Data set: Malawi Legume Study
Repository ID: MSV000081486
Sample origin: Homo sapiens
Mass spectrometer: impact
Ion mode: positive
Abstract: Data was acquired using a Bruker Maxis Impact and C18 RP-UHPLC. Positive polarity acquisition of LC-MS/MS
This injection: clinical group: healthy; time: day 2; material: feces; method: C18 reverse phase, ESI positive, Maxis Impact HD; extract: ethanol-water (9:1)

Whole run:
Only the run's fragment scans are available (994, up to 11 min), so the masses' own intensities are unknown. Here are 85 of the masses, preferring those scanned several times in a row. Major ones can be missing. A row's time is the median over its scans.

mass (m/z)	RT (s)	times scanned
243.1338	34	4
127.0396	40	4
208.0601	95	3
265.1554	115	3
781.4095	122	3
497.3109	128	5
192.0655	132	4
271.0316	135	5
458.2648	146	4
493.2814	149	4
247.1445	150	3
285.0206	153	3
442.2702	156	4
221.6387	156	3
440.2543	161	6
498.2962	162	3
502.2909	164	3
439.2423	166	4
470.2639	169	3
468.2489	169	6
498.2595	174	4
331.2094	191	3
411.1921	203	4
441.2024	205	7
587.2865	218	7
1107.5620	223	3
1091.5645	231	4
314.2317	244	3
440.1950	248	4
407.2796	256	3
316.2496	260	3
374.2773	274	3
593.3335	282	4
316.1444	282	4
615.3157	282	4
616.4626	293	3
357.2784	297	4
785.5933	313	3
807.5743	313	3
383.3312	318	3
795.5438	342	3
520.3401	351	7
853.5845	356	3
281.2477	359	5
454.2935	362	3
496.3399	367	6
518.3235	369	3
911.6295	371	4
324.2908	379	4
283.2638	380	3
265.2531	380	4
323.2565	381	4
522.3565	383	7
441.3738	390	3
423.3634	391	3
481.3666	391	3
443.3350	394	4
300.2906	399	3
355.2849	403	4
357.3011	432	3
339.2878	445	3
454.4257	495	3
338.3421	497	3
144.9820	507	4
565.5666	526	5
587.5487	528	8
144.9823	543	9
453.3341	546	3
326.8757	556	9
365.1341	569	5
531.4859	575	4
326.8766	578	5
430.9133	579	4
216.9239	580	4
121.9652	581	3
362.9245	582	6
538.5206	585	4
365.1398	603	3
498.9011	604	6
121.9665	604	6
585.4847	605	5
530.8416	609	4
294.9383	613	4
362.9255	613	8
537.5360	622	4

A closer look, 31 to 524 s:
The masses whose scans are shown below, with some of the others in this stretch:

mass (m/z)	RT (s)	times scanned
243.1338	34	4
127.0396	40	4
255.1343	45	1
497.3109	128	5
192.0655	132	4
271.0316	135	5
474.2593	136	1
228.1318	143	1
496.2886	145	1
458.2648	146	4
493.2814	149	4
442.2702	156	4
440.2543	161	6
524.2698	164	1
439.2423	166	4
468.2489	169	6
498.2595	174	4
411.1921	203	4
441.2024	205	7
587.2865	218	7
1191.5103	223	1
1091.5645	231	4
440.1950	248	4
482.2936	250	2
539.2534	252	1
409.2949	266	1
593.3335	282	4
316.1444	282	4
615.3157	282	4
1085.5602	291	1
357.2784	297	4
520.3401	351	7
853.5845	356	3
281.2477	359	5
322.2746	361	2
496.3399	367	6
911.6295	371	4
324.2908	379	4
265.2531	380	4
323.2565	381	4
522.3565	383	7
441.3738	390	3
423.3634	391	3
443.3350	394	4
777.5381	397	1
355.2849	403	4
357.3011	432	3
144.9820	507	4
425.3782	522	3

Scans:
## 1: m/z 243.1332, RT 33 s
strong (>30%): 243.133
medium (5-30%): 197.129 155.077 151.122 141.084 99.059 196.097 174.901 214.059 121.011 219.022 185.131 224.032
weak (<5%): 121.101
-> Ion formula C11H19N2O4+; adduct and structure open. This scan alone may not settle the call.

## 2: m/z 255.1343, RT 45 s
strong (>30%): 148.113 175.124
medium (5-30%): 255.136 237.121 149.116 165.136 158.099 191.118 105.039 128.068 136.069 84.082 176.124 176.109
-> Ion C12H19N2O4+, likely [M+H]+ of C12H18N2O4; structure open. (p = 0.83).
Assigned peaks: 84.082 C5H10N+ | 148.113 C10H14N+ | 175.124 C11H15N2+ (CH4O4 lost) | 191.118 C11H15N2O+ (CH2O2 + H2O lost) | 255.136 precursor
Candidates for C12H18N2O4 [M+H]+, with the chance of each: 0.45 pyrraline, NC(CCCCn1c(C=O)ccc1CO)C(=O)O | 0.55 other

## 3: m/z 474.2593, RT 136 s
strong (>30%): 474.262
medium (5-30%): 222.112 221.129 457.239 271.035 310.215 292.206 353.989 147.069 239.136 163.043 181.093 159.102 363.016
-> Ion formula probably C25H36N3O6+. This scan alone may not settle the call. (p = 0.76).
Assigned peaks: 159.102 C8H15O3+ | 221.129 C12H17N2O2+ | 222.112 C12H16NO3+ | 292.206 C21H26N+ | 474.262 precursor

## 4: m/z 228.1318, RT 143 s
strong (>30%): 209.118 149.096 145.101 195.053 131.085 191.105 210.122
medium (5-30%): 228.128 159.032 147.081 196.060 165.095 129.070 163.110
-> [M+H]+ of C12H18O4; a weak lead is 12-hydroxyjasmonic acid, O=C(O)CC1CCC(=O)C1CC=CCCO or something close to it. What was isolated is the M+1 isotope of that ion. (p = 0.59)

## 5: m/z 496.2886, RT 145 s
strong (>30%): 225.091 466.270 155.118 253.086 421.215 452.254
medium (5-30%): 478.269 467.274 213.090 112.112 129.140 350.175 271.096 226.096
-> Fragments with one fitting formula: 129.140 C7H17N2+, 112.112 C7H14N+. Formula: undetermined. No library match.

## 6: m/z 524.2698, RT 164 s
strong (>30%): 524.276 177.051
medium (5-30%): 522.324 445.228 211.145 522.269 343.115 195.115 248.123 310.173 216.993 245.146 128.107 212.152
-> Ion formula probably C27H39N3NaO6+. Another ion of the same compound would help confirm this. (p = 0.62).
Assigned peaks: 128.107 C7H14NO+ | 245.146 C9H22N2NaO4+ | 310.173 C13H25N3NaO4+ | 343.115 C17H20NaO6+ | 445.228 C22H34N2NaO6+ (C5H5N lost) | 524.276 precursor

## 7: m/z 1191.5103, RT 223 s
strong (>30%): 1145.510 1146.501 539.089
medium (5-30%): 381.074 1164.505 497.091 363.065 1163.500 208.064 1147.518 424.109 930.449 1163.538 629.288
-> Losses from the precursor: HCN to 1164.505, CO2 to 1147.518, CH2O2 to 1145.510. Formula: undetermined. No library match.

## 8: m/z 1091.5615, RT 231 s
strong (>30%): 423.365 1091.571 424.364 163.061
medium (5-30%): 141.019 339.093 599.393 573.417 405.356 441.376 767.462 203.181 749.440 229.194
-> Ion C53H87O23+, likely [M+H]+ of C53H86O23; structure open. (p = 0.92).
Assigned peaks: 141.019 C6H5O4+ | 163.061 C6H11O5+ | 229.194 C17H25+ | 339.093 C12H19O11+ | 405.356 C23H49O5+ | 423.365 C30H47O+ | 441.376 C30H49O2+ | 1091.571 precursor
Candidates for C53H86O23 [M+H]+, with the chance of each: 0.09 CC1(C)CC(OC2OCC(O)C(O)C2O)C2(C)CCC3(C)C(=CCC4C5(C)CCC(OC6OC(C(=O)O)C(O)C(O)C6OC6OC(CO)C(O)C(O)C6OC6OC(CO)C(O)C(O)C6O)C(C)(CO)C5CCC43C)C2C1 (in silico) | 0.08 CC1(C)CC2C3=CCC4C5(C)CCC(OC6OC(C(=O)O)C(O)C(O)C6OC6OC(CO)C(O)C(O)C6OC6OC(CO)C(O)C(O)C6O)C(C)(CO)C5CCC4(C)C3(C)CCC2(C)CC1OC1OCC(O)C(O)C1O | 0.83 other

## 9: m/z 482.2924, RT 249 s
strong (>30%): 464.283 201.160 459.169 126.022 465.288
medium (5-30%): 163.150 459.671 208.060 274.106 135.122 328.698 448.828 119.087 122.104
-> Ion formula probably C26H44NO5S+. Another ion of the same compound would help confirm this. Much of the strong signal is not assigned to this ion.

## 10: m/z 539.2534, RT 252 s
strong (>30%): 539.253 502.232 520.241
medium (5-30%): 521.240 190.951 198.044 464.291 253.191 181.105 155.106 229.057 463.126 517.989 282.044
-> Losses from the precursor: H2O to 521.240. Formula: undetermined. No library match.

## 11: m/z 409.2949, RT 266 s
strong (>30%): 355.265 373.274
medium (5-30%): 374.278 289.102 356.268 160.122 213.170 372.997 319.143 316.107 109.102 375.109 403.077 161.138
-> Ion formula C24H41O5+; adduct and structure open. (p = 0.99). Likely class: Steroids and steroid derivatives.
Assigned peaks: 109.102 C8H13+ | 355.265 C24H35O2+ (3 H2O lost) | 373.274 C24H37O3+ (2 H2O lost)
Candidates for C24H40O5 [M+H]+, with the chance of each: 0.09 Muricholic acid, CC(CCC(=O)O)C1CCC2C3C(O)C(O)C4CC(O)CCC4(C)C3CCC12C | 0.04 cholic acid, CC(CCC(=O)O)C1CCC2C3C(O)CC4CC(O)CCC4(C)C3CC(O)C12C | 0.87 other

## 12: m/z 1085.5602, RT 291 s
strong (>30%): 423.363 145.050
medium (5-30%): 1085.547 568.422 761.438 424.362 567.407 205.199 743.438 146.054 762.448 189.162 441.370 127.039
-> Ion formula probably C54H85O22+. (p = 0.58).
Assigned peaks: 127.039 C6H7O3+ | 145.050 C6H9O4+ | 189.162 C14H21+ | 423.363 C30H47O+ | 441.370 C30H49O2+ | 761.438 C38H65O15+ | 1085.547 precursor
Candidates for C54H84O22 [M+H]+, with the chance of each: 0.22 CC1=C(O)C(=O)CC(OC2CC(C)(C)CC3C4=CCC5C6(C)CCC(OC7OC(C(=O)O)C(O)C(O)C7OC7OC(CO)C(O)C(O)C7OC7OC(CO)C(O)C(O)C7O)C(C)(CO)C6CCC5(C)C4(C)CCC23C)O1 | 0.78 other

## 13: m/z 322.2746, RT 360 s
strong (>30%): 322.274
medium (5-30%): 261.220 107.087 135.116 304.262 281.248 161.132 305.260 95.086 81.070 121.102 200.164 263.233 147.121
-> Ion formula C20H36NO2+; adduct and structure open. (p = 0.99).
Assigned peaks: 81.070 C6H9+ | 95.086 C7H11+ | 107.087 C8H11+ | 121.102 C9H13+ | 135.116 C10H15+ | 161.132 C12H17+ | 200.164 C11H22NO2+ | 261.220 C18H29O+ (C2H7NO lost) | 281.248 C18H33O2+ (C2H3N lost) | 304.262 C20H34NO+ (H2O lost) | 322.274 precursor

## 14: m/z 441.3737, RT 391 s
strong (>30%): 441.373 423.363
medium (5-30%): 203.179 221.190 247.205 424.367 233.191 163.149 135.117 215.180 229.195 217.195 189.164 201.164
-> Tentative: Soyaspongenol C (C30H48O2, [M+H]+), CC12CCC3C(C)(CO)C(O)CCC3(C)C1CC=C1C3CC(C)(C)C=CC3(C)CCC12C, or a close isomer.
Assigned peaks: 135.117 C10H15+ | 163.149 C12H19+ | 189.164 C14H21+ | 201.164 C15H21+ | 203.179 C15H23+ | 215.180 C16H23+ | 217.195 C16H25+ | 221.190 C15H25O+ | 229.195 C17H25+ | 233.191 C16H25O+ | 247.205 C17H27O+ | 423.363 C30H47O+ (H2O lost) | 441.373 precursor

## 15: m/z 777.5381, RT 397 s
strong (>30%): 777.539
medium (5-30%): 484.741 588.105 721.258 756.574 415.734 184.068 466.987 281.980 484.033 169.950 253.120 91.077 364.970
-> Ion formula probably C40H78N2O10P+. This scan alone may not settle the call.

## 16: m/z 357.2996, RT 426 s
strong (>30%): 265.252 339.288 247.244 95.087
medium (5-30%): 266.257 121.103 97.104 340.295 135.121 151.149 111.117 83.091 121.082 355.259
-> Ion formula C21H41O4+; adduct and structure open. (p = 1.00).
Assigned peaks: 95.087 C7H11+ | 111.117 C8H15+ | 151.149 C11H19+ | 247.244 C18H31+ | 265.252 C18H33O+ (C3H8O3 lost) | 339.288 C21H39O3+ (H2O lost)

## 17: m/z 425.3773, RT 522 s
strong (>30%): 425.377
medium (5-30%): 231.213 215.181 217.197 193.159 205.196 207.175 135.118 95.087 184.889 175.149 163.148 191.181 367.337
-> Ion formula C30H49O+; adduct and structure open. (p = 1.00).
Assigned peaks: 135.118 C10H15+ | 163.148 C12H19+ | 175.149 C13H19+ | 191.181 C14H23+ | 193.159 C13H21O+ | 205.196 C15H25+ | 207.175 C14H23O+ | 215.181 C16H23+ | 217.197 C16H25+ | 231.213 C17H27+ | 367.337 C27H43+ (C3H6O lost) | 425.377 precursor
Candidates, with the chance of each: 0.17 Protopanaxadiol, CC(C)=CCCC(C)(O)C1CCC2(C)C1C(O)CC1C3(C)CCC(O)C(C)(C)C3CCC12C as [M+H-2H2O]+ | 0.05 Lupenone, C=C(C)C1CCC2(C)CCC3(C)C(CCC4C5(C)CCC(=O)C(C)(C)C5CCC43C)C12 as [M+H]+ | 0.04 24-hydroxy-beta-amyrin, CC1(C)CCC2(C)CCC3(C)C(=CCC4C5(C)CCC(O)C(C)(CO)C5CCC43C)C2C1 as [M+H-H2O]+ | 0.74 other

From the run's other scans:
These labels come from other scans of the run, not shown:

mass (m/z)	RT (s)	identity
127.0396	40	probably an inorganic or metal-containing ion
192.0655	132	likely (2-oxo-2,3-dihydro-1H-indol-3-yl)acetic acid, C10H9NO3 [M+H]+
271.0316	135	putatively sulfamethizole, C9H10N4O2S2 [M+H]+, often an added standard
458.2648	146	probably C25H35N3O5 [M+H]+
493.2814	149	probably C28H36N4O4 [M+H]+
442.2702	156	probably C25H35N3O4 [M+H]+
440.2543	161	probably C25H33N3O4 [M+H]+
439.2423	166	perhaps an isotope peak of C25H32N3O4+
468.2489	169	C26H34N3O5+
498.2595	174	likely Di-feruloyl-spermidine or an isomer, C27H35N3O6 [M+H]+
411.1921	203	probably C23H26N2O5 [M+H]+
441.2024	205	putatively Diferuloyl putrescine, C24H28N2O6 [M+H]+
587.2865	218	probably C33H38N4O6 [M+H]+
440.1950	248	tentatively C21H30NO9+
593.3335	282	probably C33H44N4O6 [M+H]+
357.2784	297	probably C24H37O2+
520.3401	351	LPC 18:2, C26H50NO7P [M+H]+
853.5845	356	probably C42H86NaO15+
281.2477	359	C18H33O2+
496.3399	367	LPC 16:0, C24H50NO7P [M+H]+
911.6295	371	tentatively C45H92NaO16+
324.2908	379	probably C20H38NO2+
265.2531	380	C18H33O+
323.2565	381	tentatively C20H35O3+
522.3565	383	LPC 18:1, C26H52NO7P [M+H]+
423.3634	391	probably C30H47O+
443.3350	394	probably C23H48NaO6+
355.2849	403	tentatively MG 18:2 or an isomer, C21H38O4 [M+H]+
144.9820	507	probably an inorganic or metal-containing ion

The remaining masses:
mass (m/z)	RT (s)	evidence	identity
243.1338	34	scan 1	probably C11H19N2O4+
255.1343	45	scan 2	probably C12H18N2O4 [M+H]+
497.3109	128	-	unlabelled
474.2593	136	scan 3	tentatively C25H36N3O6+
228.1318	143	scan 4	perhaps an isotope peak of C12H19O4+
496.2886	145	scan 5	unlabelled
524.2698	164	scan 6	tentatively C27H39N3NaO6+
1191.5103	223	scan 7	unlabelled
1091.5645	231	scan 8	probably C53H86O23 [M+H]+
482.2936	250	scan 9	tentatively C26H44NO5S+ (the spectrum may be mixed)
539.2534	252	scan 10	unlabelled
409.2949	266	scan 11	C24H41O5+
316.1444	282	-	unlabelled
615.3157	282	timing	probably [M+Na]+ of the molecule that gives 593.3335 (C33H44N4O6)
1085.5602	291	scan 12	tentatively C54H85O22+
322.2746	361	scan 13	C20H36NO2+
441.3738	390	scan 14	tentatively Soyaspongenol C or an isomer, C30H48O2 [M+H]+
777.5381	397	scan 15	tentatively C40H78N2O10P+
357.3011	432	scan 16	C21H41O4+
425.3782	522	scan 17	C30H49O+

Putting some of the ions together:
- At 282 s, 2 masses probably come from one molecule, C33H44N4O6: 593.3335 [M+H]+ and 615.3157 [M+Na]+.